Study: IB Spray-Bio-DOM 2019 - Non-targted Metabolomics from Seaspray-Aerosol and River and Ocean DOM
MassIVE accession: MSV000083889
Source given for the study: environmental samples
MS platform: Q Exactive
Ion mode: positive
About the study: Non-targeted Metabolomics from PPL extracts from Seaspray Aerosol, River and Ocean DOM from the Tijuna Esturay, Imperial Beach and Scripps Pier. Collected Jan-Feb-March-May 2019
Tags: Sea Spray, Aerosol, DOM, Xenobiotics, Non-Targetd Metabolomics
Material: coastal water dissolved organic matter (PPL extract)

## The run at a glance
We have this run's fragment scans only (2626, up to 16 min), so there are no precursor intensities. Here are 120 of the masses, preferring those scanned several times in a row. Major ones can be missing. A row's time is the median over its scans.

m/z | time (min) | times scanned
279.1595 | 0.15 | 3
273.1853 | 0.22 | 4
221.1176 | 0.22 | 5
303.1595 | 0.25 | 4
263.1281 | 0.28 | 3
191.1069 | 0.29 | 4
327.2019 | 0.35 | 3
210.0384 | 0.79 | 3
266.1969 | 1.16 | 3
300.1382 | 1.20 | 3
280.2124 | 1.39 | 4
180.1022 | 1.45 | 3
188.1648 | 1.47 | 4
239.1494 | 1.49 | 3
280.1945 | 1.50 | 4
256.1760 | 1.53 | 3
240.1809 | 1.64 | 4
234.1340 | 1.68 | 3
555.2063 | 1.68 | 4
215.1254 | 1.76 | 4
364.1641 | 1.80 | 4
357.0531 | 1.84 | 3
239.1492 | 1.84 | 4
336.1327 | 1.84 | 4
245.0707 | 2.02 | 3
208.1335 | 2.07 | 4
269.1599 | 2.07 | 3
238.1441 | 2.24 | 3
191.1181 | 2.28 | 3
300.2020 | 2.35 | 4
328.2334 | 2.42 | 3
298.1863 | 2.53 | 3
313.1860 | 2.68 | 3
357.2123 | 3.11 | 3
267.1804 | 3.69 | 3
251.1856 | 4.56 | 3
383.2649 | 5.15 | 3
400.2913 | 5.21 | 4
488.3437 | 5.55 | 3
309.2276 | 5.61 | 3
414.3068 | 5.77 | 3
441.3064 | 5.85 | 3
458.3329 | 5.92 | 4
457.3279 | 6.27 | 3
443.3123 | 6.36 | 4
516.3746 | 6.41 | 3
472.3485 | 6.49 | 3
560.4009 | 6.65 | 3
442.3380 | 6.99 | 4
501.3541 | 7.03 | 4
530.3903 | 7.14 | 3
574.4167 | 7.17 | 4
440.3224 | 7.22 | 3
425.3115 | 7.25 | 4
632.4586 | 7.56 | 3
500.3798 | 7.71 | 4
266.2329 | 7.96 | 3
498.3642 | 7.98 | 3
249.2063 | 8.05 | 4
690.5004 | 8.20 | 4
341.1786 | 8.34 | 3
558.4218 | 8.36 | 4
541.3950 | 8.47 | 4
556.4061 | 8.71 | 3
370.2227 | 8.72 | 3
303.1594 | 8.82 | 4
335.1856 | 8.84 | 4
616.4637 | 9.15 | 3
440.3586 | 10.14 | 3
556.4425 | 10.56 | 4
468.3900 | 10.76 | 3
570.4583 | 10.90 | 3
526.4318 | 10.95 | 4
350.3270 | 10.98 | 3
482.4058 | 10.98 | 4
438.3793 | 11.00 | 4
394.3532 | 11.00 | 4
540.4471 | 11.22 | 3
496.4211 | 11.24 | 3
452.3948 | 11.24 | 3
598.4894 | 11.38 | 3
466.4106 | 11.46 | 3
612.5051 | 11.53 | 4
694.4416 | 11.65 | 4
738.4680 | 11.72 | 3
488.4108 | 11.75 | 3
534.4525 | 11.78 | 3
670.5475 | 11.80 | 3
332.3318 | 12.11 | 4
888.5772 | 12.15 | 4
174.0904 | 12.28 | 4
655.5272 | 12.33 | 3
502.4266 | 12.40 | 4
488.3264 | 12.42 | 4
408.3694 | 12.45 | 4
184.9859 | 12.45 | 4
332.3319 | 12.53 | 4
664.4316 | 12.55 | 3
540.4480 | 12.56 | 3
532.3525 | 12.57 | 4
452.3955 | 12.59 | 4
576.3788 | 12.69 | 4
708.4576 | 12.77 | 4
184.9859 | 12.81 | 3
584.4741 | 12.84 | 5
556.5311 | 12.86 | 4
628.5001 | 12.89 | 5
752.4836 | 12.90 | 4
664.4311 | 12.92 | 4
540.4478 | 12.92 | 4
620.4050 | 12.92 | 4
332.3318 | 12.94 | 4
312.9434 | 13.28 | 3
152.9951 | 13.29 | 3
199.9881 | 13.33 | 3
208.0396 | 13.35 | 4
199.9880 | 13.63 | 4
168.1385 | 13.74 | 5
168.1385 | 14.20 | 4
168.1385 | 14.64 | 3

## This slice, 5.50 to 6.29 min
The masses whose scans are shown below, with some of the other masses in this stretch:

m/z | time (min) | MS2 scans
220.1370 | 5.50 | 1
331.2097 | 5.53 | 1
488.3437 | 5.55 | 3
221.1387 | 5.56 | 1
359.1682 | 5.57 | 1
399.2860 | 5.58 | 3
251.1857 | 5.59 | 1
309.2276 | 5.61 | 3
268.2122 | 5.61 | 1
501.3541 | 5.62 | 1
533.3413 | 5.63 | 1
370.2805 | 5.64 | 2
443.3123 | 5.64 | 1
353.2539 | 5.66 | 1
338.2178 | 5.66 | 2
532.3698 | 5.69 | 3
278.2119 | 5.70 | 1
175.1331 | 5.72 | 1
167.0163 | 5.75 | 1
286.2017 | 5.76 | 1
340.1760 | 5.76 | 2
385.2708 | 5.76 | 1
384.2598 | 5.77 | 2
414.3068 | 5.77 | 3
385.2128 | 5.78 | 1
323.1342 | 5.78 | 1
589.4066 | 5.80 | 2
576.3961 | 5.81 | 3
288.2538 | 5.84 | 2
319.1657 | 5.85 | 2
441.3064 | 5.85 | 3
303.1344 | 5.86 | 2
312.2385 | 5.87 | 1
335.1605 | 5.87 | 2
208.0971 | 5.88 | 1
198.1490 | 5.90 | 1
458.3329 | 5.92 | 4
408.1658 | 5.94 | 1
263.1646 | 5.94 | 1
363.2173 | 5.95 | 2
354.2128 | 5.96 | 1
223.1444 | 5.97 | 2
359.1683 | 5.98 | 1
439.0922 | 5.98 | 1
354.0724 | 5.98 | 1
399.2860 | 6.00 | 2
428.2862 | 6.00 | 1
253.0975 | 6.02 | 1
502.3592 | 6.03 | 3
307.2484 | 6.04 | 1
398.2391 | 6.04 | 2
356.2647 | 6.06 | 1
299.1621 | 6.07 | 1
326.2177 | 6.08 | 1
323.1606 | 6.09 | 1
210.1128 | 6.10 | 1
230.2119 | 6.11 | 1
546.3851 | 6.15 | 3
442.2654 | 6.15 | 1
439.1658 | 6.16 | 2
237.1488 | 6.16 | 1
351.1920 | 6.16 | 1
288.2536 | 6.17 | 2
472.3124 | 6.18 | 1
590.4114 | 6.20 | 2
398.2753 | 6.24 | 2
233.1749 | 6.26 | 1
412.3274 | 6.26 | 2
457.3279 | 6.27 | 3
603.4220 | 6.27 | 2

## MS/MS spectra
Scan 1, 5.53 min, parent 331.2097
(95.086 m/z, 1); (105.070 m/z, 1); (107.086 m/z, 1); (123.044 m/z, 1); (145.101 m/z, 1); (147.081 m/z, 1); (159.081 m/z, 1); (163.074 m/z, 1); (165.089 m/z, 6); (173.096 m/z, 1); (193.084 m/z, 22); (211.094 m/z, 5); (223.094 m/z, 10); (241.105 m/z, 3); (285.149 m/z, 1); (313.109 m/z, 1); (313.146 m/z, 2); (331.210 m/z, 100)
The ion is C15H32NaO6+. This ion alone may not settle the call.

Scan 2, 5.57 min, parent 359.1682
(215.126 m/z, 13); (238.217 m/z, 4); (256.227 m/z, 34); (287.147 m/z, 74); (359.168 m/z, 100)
Likely formula C15H28O8 ([M+Na]+, ion C15H28NaO8+). This ion alone may not settle the call.
Annotated peaks:
m/z 215.126 C9H20NaO4+
m/z 287.147 C12H24NaO6+
m/z 359.168 C15H28NaO8+ precursor

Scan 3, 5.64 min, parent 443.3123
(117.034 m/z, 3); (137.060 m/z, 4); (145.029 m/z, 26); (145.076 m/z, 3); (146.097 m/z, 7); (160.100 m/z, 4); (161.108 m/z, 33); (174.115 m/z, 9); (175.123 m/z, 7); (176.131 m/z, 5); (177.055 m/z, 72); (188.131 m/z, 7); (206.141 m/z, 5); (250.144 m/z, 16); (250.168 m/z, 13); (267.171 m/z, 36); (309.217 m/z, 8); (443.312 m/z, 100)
Small ions: 161.108 C10H13N2+, 146.097 C10H12N+, 137.060 C8H9O2+.

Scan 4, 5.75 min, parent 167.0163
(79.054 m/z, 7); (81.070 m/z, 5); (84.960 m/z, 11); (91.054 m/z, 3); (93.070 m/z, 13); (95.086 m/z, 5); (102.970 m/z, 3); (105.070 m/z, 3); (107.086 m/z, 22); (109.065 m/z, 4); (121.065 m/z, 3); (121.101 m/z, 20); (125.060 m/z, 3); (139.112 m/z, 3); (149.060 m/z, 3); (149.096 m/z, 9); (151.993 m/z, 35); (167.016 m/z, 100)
Small ions: 91.054 C7H7+, 79.054 C6H7+.

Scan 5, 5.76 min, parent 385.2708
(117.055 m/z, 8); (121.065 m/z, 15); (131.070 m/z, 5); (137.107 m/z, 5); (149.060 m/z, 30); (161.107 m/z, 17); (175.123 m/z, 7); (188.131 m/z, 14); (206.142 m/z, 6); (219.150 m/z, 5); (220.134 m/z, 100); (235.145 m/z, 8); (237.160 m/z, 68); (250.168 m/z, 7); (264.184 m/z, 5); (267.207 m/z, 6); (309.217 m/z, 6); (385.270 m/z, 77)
Tentative formulas, best first: C20H37N2O5+, score 0.13. Small ions: 161.107 C10H13N2+, 131.070 C6H11O3+, 121.065 C8H9O+, 117.055 C5H9O3+.

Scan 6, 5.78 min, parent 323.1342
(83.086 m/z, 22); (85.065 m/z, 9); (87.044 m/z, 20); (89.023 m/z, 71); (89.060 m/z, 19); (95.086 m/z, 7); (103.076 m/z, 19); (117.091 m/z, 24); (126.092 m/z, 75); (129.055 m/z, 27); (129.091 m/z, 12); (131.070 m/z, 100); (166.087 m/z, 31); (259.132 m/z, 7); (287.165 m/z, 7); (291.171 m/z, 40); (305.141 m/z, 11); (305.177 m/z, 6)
Best ion formula, uncertain: C13H23O9+. This ion alone may not settle the call.
Annotated peaks:
m/z 83.086 C6H11+
m/z 85.065 C5H9O+
m/z 87.044 C4H7O2+
m/z 89.023 C3H5O3+
m/z 89.060 C4H9O2+
m/z 95.086 C7H11+
m/z 103.076 C5H11O2+
m/z 117.091 C6H13O2+
m/z 129.055 C6H9O3+
m/z 129.091 C7H13O2+
m/z 131.070 C6H11O3+

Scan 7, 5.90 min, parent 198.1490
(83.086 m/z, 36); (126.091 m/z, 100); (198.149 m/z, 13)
The ion is C11H20NO2+.
Annotated peaks:
m/z 83.086 C6H11+
m/z 126.091 C7H12NO+
m/z 198.149 C11H20NO2+ precursor

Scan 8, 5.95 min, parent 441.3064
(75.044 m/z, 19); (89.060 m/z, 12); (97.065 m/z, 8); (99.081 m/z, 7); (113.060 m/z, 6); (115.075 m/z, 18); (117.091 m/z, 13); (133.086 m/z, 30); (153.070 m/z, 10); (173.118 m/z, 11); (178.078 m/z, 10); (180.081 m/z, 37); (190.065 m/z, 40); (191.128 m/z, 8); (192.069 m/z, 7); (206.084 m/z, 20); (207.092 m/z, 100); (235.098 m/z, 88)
The ion is C21H45O9+. A better scan would help confirm this.

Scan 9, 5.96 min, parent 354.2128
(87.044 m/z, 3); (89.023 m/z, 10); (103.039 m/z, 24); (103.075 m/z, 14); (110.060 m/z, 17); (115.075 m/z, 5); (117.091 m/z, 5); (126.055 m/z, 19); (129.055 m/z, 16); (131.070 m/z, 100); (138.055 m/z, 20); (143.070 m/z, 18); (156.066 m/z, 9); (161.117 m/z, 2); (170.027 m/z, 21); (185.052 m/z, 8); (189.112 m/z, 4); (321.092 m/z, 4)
Likely formula C15H28O8 ([M+NH4]+, ion C15H32NO8+). A better scan would help confirm this.
Annotated peaks:
m/z 89.023 C3H5O3+
m/z 103.039 C4H7O3+
m/z 103.075 C5H11O2+
m/z 115.075 C6H11O2+
m/z 117.091 C6H13O2+
m/z 129.055 C6H9O3+
m/z 131.070 C6H11O3+
m/z 143.070 C7H11O3+
m/z 156.066 C7H10NO3+
m/z 189.112 C9H17O4+

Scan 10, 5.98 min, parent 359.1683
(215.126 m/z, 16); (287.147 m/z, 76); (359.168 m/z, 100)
Elutes with scan 9, and the two masses fit one molecule, C15H28O8, as [M+NH4]+ there and [M+Na]+ here. That would make the ion C15H28NaO8+.
Possible structures for C15H28O8 [M+Na]+ (probability):
C=COCCOCCOCCOCCOCCOCCC(=O)O: 11%
not listed: 89%
Annotated peaks:
m/z 215.126 C9H20NaO4+
m/z 287.147 C12H24NaO6+
m/z 359.168 C15H28NaO8+ precursor

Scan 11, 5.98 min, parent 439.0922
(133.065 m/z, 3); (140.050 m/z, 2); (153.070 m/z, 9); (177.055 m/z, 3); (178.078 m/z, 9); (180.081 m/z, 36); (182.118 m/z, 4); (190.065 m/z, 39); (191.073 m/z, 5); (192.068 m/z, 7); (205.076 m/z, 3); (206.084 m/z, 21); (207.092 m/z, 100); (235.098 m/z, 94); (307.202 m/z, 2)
Tentative formulas, best first: C17H19N4O8S+, score 0.65. The first would be C17H18N4O8S as [M+H]+.

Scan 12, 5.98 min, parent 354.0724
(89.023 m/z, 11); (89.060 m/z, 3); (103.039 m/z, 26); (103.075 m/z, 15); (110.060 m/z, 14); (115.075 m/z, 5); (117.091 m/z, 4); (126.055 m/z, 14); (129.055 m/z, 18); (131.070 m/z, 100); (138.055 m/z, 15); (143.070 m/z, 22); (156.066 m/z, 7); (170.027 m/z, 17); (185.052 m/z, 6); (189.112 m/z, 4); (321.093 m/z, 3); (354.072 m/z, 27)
[M+H]+ of C15H13F2N3O3S; probably 4'-O-Demethyl pantoprazole sulfide, COc1c(CSc2nc3ccc(OC(F)F)cc3[nH]2)[nH]ccc1=O or a near isomer.
Possible structures for C15H13F2N3O3S [M+H]+ (probability):
4'-O-Demethyl pantoprazole sulfide, COc1c(CSc2nc3ccc(OC(F)F)cc3[nH]2)[nH]ccc1=O: 39%
not listed: 61%
Annotated peaks:
m/z 89.023 C3H5O3+
m/z 103.039 C4H7O3+
m/z 103.075 C5H11O2+
m/z 110.060 C6H8NO+
m/z 115.075 C6H11O2+
m/z 126.055 C6H8NO2+
m/z 129.055 C6H9O3+
m/z 131.070 C6H11O3+
m/z 138.055 C7H8NO2+
m/z 143.070 C7H11O3+
m/z 170.027 C7H8NO2S+
m/z 185.052 C8H7F2N2O+
m/z 354.072 C15H14F2N3O3S+ precursor

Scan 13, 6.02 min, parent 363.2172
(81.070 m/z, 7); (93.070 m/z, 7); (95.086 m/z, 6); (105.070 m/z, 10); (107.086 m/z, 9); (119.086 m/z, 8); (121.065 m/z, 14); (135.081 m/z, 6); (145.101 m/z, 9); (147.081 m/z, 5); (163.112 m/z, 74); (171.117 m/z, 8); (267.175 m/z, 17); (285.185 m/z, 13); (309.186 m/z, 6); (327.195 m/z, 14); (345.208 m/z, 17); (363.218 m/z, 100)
Likely formula C21H30O5 ([M+H]+, ion C21H31O5+). Class: Steroids and steroid derivatives.
Possible structures for C21H30O5 [M+H]+ (probability):
CC12CCC(=O)C=C1CCC1C2C(=O)CC2(C)C1CCC2(O)C(O)CO: 16%
CC(=O)C1C(O)C(O)C2C3CCC4=CC(=O)CCC4(C)C3C(O)CC12C: 3%
CC12CCC(=O)C=C1CCC1C2C(=O)CC2(C)C(C(O)CO)CCC12O: 3%
not listed: 78%
Annotated peaks:
m/z 81.070 C6H9+
m/z 93.070 C7H9+
m/z 95.086 C7H11+
m/z 105.070 C8H9+
m/z 107.086 C8H11+
m/z 119.086 C9H11+
m/z 121.065 C8H9O+
m/z 135.081 C9H11O+
m/z 145.101 C11H13+
m/z 147.081 C10H11O+
m/z 163.112 C11H15O+
m/z 171.117 C13H15+
m/z 267.175 C19H23O+
m/z 285.185 C19H25O2+
m/z 309.186 C21H25O2+
m/z 327.195 C21H27O3+
m/z 345.208 C21H29O4+
m/z 363.218 C21H31O5+ precursor

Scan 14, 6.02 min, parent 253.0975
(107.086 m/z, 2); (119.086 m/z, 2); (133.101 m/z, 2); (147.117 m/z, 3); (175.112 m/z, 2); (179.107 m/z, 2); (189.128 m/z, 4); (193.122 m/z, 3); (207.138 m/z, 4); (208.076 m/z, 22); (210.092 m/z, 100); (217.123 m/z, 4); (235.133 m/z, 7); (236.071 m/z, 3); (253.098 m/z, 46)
Tentatively Oxcarbazepine, NC(=O)N1c2ccccc2CC(=O)c2ccccc21 (C15H12N2O2, [M+H]+). Class: Benzazepines.
Possible structures for C15H12N2O2 [M+H]+ (probability):
Oxcarbazepine, NC(=O)N1c2ccccc2CC(=O)c2ccccc21: 54%
NC(=O)N1C2=CC3OC3C=C2C=Cc2ccccc21: 11%
Carbamazepine-10,11-epoxide, NC(=O)N1c2ccccc2C2OC2c2ccccc21: 10%
2-Hydroxycarbamazepine, NC(=O)N1c2ccccc2C=Cc2cc(O)ccc21: 7%
3-Hydroxycarbamazepine, NC(=O)N1c2ccccc2C=Cc2ccc(O)cc21: 6%
not listed: 12%
Annotated peaks:
m/z 208.076 C14H10NO+
m/z 210.092 C14H12NO+
m/z 253.098 C15H13N2O2+ precursor

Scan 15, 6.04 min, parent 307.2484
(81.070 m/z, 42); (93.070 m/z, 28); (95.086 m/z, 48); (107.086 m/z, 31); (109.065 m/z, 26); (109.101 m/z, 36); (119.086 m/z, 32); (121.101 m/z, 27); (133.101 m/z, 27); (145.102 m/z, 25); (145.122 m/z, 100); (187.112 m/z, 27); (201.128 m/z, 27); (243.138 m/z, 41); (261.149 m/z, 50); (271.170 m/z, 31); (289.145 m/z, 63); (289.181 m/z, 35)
Best ion formula, uncertain: C16H35O5+. A better scan would help confirm this.
Annotated peaks:
m/z 81.070 C6H9+
m/z 93.070 C7H9+
m/z 95.086 C7H11+
m/z 107.086 C8H11+
m/z 109.065 C7H9O+
m/z 109.101 C8H13+
m/z 119.086 C9H11+
m/z 121.101 C9H13+
m/z 133.101 C10H13+
m/z 145.102 C11H13+
m/z 145.122 C8H17O2+

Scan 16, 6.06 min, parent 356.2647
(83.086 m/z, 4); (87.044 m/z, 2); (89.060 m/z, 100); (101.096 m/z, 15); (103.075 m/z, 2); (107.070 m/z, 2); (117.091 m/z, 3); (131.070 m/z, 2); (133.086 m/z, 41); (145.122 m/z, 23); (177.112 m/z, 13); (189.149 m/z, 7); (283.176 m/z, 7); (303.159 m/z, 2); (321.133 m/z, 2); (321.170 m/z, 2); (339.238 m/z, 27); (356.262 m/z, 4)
Likely CCCCOCCOCCOCCOCCOCCOCCO (C16H34O7, [M+NH4]+). Class: Organooxygen compounds.
Possible structures for C16H34O7 [M+NH4]+ (probability):
CCCCOCCOCCOCCOCCOCCOCCO: 70%
CC(C)COCCOCCOCCOCCOCCOCCO: 3%
not listed: 27%
Annotated peaks:
m/z 83.086 C6H11+
m/z 89.060 C4H9O2+ (piece *CCOCCO)
m/z 101.096 C6H13O+ (piece *CCOCCCC)
m/z 133.086 C6H13O3+ (piece *CCOCCOCCO)
m/z 145.122 C8H17O2+ (piece *CCOCCOCCCC)
m/z 177.112 C8H17O4+ (piece *CCOCCOCCOCCO)
m/z 189.149 C10H21O3+ (piece *CCOCCOCCOCCCC)
m/z 283.176 C12H27O7+ (piece *OCCOCCOCCOCCOCCOCCO)
m/z 339.238 C16H35O7+
m/z 356.262 C16H38NO7+ precursor

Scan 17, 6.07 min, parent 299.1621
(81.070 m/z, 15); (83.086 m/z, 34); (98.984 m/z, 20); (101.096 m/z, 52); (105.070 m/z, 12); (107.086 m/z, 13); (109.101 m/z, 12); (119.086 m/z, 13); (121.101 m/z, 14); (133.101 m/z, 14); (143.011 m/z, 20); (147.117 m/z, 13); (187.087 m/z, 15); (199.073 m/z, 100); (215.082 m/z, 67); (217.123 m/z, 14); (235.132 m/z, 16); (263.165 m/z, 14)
Tentatively Bis(2-butoxyethyl) hydrogen phosphate, CCCCOCCOP(=O)(O)OCCOCCCC (C12H27O6P, [M+H]+). Class: Organic phosphoric acids and derivatives.
Possible structures for C12H27O6P [M+H]+ (probability):
Bis(2-butoxyethyl) hydrogen phosphate, CCCCOCCOP(=O)(O)OCCOCCCC: 59%
not listed: 41%
Annotated peaks:
m/z 81.070 C6H9+
m/z 83.086 C6H11+
m/z 98.984 H4O4P+
m/z 101.096 C6H13O+
m/z 105.070 C8H9+
m/z 107.086 C8H11+
m/z 109.101 C8H13+
m/z 119.086 C9H11+
m/z 121.101 C9H13+
m/z 133.101 C10H13+
m/z 143.011 C2H8O5P+
m/z 147.117 C11H15+
m/z 199.073 C6H16O5P+

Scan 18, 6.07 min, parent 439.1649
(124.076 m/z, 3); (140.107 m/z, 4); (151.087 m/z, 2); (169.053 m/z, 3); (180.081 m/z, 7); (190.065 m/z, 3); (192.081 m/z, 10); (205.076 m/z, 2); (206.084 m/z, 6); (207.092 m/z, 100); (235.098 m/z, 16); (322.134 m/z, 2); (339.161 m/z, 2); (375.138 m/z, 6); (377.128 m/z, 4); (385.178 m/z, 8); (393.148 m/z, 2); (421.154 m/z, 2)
Tentatively CC(O)CCc1nc(Cl)c(CO)n1Cc1ccc(-c2ccccc2-c2nn[nH]n2)cc1 or a related isomer (C22H23ClN6O2, [M+H]+).
Possible structures for C22H23ClN6O2 [M+H]+ (probability):
CC(O)CCc1nc(Cl)c(CO)n1Cc1ccc(-c2ccccc2-c2nn[nH]n2)cc1: 32%
CCCC(O)c1nc(Cl)c(CO)n1Cc1ccc(-c2ccccc2-c2nn[nH]n2)cc1: 6%
not listed: 62%
Annotated peaks:
m/z 180.081 C13H10N+
m/z 192.081 C14H10N+
m/z 207.092 C14H11N2+
m/z 235.098 C14H11N4+
m/z 377.128 C20H18ClN6+
m/z 385.178 C22H21N6O+

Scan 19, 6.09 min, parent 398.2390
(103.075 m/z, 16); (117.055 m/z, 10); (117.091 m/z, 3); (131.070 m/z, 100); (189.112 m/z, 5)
Likely formula C17H32O9 ([M+NH4]+, ion C17H36NO9+). Class: Carboxylic acids and derivatives.
Annotated peaks:
m/z 103.075 C5H11O2+
m/z 117.055 C5H9O3+
m/z 131.070 C6H11O3+
m/z 189.112 C9H17O4+

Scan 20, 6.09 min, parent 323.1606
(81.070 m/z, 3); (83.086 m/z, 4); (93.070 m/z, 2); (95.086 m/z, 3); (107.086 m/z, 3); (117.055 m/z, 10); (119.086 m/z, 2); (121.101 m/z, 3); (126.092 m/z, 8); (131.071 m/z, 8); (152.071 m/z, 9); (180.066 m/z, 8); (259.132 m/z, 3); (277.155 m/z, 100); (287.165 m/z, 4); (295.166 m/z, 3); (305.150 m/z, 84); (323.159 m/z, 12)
Likely formula C16H22N2O5 ([M+H]+, ion C16H23N2O5+).
Annotated peaks:
m/z 117.055 C5H9O3+
m/z 126.092 C7H12NO+
m/z 131.071 C6H11O3+
m/z 152.071 C8H10NO2+
m/z 180.066 C9H10NO3+
m/z 277.155 C15H21N2O3+
m/z 305.150 C16H21N2O4+
m/z 323.159 C16H23N2O5+ precursor

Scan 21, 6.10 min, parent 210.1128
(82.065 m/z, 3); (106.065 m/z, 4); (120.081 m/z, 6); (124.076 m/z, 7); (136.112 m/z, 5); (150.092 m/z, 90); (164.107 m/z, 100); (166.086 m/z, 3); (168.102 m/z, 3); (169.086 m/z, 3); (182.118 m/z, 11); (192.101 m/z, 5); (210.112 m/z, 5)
The ion is C11H16NO3+.
Annotated peaks:
m/z 106.065 C7H8N+
m/z 120.081 C8H10N+
m/z 124.076 C7H10NO+
m/z 136.112 C9H14N+
m/z 150.092 C9H12NO+
m/z 164.107 C10H14NO+
m/z 182.118 C10H16NO2+
m/z 192.101 C11H14NO2+
m/z 210.112 C11H16NO3+ precursor

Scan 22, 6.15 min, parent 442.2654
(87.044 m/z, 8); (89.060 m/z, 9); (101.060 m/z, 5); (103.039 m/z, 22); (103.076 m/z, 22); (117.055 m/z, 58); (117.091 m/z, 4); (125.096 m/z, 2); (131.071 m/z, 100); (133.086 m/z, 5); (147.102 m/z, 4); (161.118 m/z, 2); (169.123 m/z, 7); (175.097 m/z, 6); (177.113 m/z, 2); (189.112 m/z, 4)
Likely formula C19H36O10 ([M+NH4]+, ion C19H40NO10+). Class: Carboxylic acids and derivatives.
Annotated peaks:
m/z 87.044 C4H7O2+
m/z 89.060 C4H9O2+
m/z 101.060 C5H9O2+
m/z 103.039 C4H7O3+
m/z 103.076 C5H11O2+
m/z 117.055 C5H9O3+
m/z 117.091 C6H13O2+
m/z 131.071 C6H11O3+
m/z 133.086 C6H13O3+
m/z 147.102 C7H15O3+
m/z 169.123 C10H17O2+
m/z 175.097 C8H15O4+

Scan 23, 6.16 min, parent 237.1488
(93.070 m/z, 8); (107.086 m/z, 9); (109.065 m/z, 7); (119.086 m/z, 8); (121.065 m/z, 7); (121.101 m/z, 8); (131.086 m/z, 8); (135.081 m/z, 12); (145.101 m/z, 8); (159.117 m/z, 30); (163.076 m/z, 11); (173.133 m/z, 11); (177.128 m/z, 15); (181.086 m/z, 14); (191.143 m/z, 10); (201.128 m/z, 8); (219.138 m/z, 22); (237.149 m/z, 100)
Likely formula C14H20O3 ([M+H]+, ion C14H21O3+).
Annotated peaks:
m/z 93.070 C7H9+
m/z 107.086 C8H11+
m/z 109.065 C7H9O+
m/z 119.086 C9H11+
m/z 121.065 C8H9O+
m/z 121.101 C9H13+
m/z 131.086 C10H11+
m/z 135.081 C9H11O+
m/z 145.101 C11H13+
m/z 159.117 C12H15+
m/z 163.076 C10H11O2+
m/z 173.133 C13H17+
m/z 177.128 C12H17O+
m/z 181.086 C10H13O3+
m/z 191.143 C13H19O+
m/z 201.128 C14H17O+
m/z 219.138 C14H19O2+
m/z 237.149 C14H21O3+ precursor

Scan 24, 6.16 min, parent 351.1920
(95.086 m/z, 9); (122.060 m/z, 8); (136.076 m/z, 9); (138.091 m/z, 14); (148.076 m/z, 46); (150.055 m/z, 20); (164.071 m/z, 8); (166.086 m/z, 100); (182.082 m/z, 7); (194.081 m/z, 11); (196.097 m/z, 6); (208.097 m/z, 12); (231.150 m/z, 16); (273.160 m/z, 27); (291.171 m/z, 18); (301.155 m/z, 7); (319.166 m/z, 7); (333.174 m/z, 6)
Best ion formula, uncertain: C18H27N2O5+.
Annotated peaks:
m/z 95.086 C7H11+
m/z 122.060 C7H8NO+
m/z 136.076 C8H10NO+
m/z 138.091 C8H12NO+
m/z 148.076 C9H10NO+
m/z 150.055 C8H8NO2+
m/z 164.071 C9H10NO2+
m/z 166.086 C9H12NO2+
m/z 182.082 C9H12NO3+
m/z 194.081 C10H12NO3+
m/z 196.097 C10H14NO3+
m/z 208.097 C11H14NO3+
m/z 231.150 C14H19N2O+
m/z 273.160 C16H21N2O2+
m/z 291.171 C16H23N2O3+
m/z 301.155 C17H21N2O3+
m/z 319.166 C17H23N2O4+

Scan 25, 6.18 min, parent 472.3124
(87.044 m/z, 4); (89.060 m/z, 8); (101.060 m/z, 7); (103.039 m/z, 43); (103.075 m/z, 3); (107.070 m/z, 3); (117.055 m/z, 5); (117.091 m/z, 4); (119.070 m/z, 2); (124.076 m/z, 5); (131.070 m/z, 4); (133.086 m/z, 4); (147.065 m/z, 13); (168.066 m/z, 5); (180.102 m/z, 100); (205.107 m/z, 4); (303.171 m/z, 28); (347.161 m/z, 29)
Best ion formula, uncertain: C21H46NO10+. Class: Carboxylic acids and derivatives.
Annotated peaks:
m/z 87.044 C4H7O2+
m/z 89.060 C4H9O2+
m/z 101.060 C5H9O2+
m/z 103.039 C4H7O3+
m/z 117.055 C5H9O3+
m/z 117.091 C6H13O2+
m/z 131.070 C6H11O3+
m/z 133.086 C6H13O3+
m/z 147.065 C6H11O4+
m/z 168.066 C8H10NO3+
m/z 180.102 C10H14NO2+
m/z 205.107 C9H17O5+

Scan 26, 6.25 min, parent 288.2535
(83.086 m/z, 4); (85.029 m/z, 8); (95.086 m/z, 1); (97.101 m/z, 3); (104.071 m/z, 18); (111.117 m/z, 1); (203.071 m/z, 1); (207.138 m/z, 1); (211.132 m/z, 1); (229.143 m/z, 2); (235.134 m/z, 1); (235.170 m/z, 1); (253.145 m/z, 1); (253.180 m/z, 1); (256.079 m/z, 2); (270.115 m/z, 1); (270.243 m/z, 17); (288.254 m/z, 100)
Likely formula C16H33NO3 ([M+H]+, ion C16H34NO3+).
Annotated peaks:
m/z 83.086 C6H11+
m/z 85.029 C4H5O2+
m/z 97.101 C7H13+
m/z 104.071 C4H10NO2+
m/z 111.117 C8H15+
m/z 270.243 C16H32NO2+
m/z 288.254 C16H34NO3+ precursor

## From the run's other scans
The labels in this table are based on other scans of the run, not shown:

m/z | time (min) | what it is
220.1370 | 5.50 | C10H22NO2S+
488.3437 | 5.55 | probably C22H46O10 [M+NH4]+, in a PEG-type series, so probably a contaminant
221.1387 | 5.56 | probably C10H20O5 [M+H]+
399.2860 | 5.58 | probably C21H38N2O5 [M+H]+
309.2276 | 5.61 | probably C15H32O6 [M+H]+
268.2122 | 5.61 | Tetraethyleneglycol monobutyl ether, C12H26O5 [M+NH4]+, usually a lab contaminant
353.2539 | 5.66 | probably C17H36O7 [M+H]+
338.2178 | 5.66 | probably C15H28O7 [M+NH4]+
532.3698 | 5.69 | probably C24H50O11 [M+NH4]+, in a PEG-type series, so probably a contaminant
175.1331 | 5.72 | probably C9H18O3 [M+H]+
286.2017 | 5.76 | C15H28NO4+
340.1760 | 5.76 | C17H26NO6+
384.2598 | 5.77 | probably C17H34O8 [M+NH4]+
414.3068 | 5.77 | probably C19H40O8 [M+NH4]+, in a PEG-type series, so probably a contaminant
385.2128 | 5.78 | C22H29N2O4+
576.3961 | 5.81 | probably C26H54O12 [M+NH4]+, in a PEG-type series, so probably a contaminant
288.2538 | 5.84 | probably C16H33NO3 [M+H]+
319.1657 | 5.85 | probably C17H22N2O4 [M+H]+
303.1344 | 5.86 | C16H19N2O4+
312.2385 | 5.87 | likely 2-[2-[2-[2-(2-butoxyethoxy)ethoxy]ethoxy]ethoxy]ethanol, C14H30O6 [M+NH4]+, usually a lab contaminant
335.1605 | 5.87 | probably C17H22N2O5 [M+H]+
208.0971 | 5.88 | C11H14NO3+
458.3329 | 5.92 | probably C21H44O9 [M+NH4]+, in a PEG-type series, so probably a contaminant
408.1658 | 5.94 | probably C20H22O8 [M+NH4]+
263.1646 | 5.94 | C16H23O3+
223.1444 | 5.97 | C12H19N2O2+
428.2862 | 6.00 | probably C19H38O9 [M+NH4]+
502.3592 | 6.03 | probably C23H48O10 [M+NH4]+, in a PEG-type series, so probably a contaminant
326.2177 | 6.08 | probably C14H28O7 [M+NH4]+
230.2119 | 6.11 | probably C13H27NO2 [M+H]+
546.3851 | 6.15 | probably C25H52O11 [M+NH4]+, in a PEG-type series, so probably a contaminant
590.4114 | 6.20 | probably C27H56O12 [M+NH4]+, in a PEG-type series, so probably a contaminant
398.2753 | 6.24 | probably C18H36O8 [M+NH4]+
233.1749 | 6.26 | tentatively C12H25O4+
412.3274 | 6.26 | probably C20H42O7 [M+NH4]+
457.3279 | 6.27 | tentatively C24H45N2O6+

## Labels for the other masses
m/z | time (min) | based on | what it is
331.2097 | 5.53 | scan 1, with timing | probably [M+Na]+ of the molecule that gives 309.2276 (C15H32O6)
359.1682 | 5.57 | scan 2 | probably C15H28O8 [M+Na]+
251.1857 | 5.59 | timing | probably [M+H]+ of the molecule that gives 268.2122 (Tetraethyleneglycol monobutyl ether), usually a lab contaminant
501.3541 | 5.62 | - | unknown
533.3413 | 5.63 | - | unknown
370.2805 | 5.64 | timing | probably [M+NH4]+ of the molecule that gives 353.2539 (C17H36O7)
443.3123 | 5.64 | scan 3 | unknown
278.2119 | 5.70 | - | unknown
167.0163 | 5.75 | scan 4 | unknown
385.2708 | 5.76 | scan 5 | unknown
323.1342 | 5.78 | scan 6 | tentatively C13H23O9+
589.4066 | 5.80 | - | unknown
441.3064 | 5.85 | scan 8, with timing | probably [M+H]+ of the molecule that gives 458.3329 (C21H44O9), in a PEG-type series, so probably a contaminant
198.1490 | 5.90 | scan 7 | C11H20NO2+
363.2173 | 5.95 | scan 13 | probably C21H30O5 [M+H]+
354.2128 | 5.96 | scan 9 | probably C15H28O8 [M+NH4]+
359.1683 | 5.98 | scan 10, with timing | probably [M+Na]+ of the molecule that gives 354.2128 (C15H28O8)
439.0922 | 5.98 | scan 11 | unknown
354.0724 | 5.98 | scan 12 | likely 4'-O-Demethyl pantoprazole sulfide or an isomer, C15H13F2N3O3S [M+H]+
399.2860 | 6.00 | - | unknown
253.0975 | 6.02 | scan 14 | tentatively Oxcarbazepine, C15H12N2O2 [M+H]+
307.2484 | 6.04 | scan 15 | tentatively C16H35O5+
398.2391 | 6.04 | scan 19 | probably C17H32O9 [M+NH4]+
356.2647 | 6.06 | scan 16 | likely CCCCOCCOCCOCCOCCOCCOCCO, C16H34O7 [M+NH4]+, usually a lab contaminant
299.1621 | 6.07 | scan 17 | tentatively Bis(2-butoxyethyl) hydrogen phosphate, C12H27O6P [M+H]+, usually a lab contaminant
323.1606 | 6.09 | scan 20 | probably C16H22N2O5 [M+H]+
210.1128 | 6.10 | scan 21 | C11H16NO3+
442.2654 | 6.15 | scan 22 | probably C19H36O10 [M+NH4]+
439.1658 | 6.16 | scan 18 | tentatively CC(O)CCc1nc(Cl)c(CO)n1Cc1ccc(-c2ccccc2-c2nn[nH]n2)cc1 or an isomer, C22H23ClN6O2 [M+H]+
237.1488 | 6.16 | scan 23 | probably C14H20O3 [M+H]+
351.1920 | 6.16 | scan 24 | tentatively C18H27N2O5+
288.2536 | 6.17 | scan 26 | probably C16H33NO3 [M+H]+
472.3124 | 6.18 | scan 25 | tentatively C21H46NO10+
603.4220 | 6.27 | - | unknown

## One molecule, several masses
- At 5.61 min, 2 masses probably come from one molecule, C15H32O6: 309.2276 [M+H]+ and 331.2097 [M+Na]+.
- At 5.61 min, 2 masses probably come from one molecule, Tetraethyleneglycol monobutyl ether (C12H26O5), usually a lab contaminant: 268.2122 [M+NH4]+ and 251.1857 [M+H]+.
- At 5.66 min, 2 masses probably come from one molecule, C17H36O7: 353.2539 [M+H]+ and 370.2805 [M+NH4]+.
- At 5.92 min, 2 masses probably come from one molecule, C21H44O9, in a PEG-type series, so probably a contaminant: 458.3329 [M+NH4]+ and 441.3064 [M+H]+.
- At 5.96 min, 2 masses probably come from one molecule, C15H28O8: 354.2128 [M+NH4]+ and 359.1683 [M+Na]+.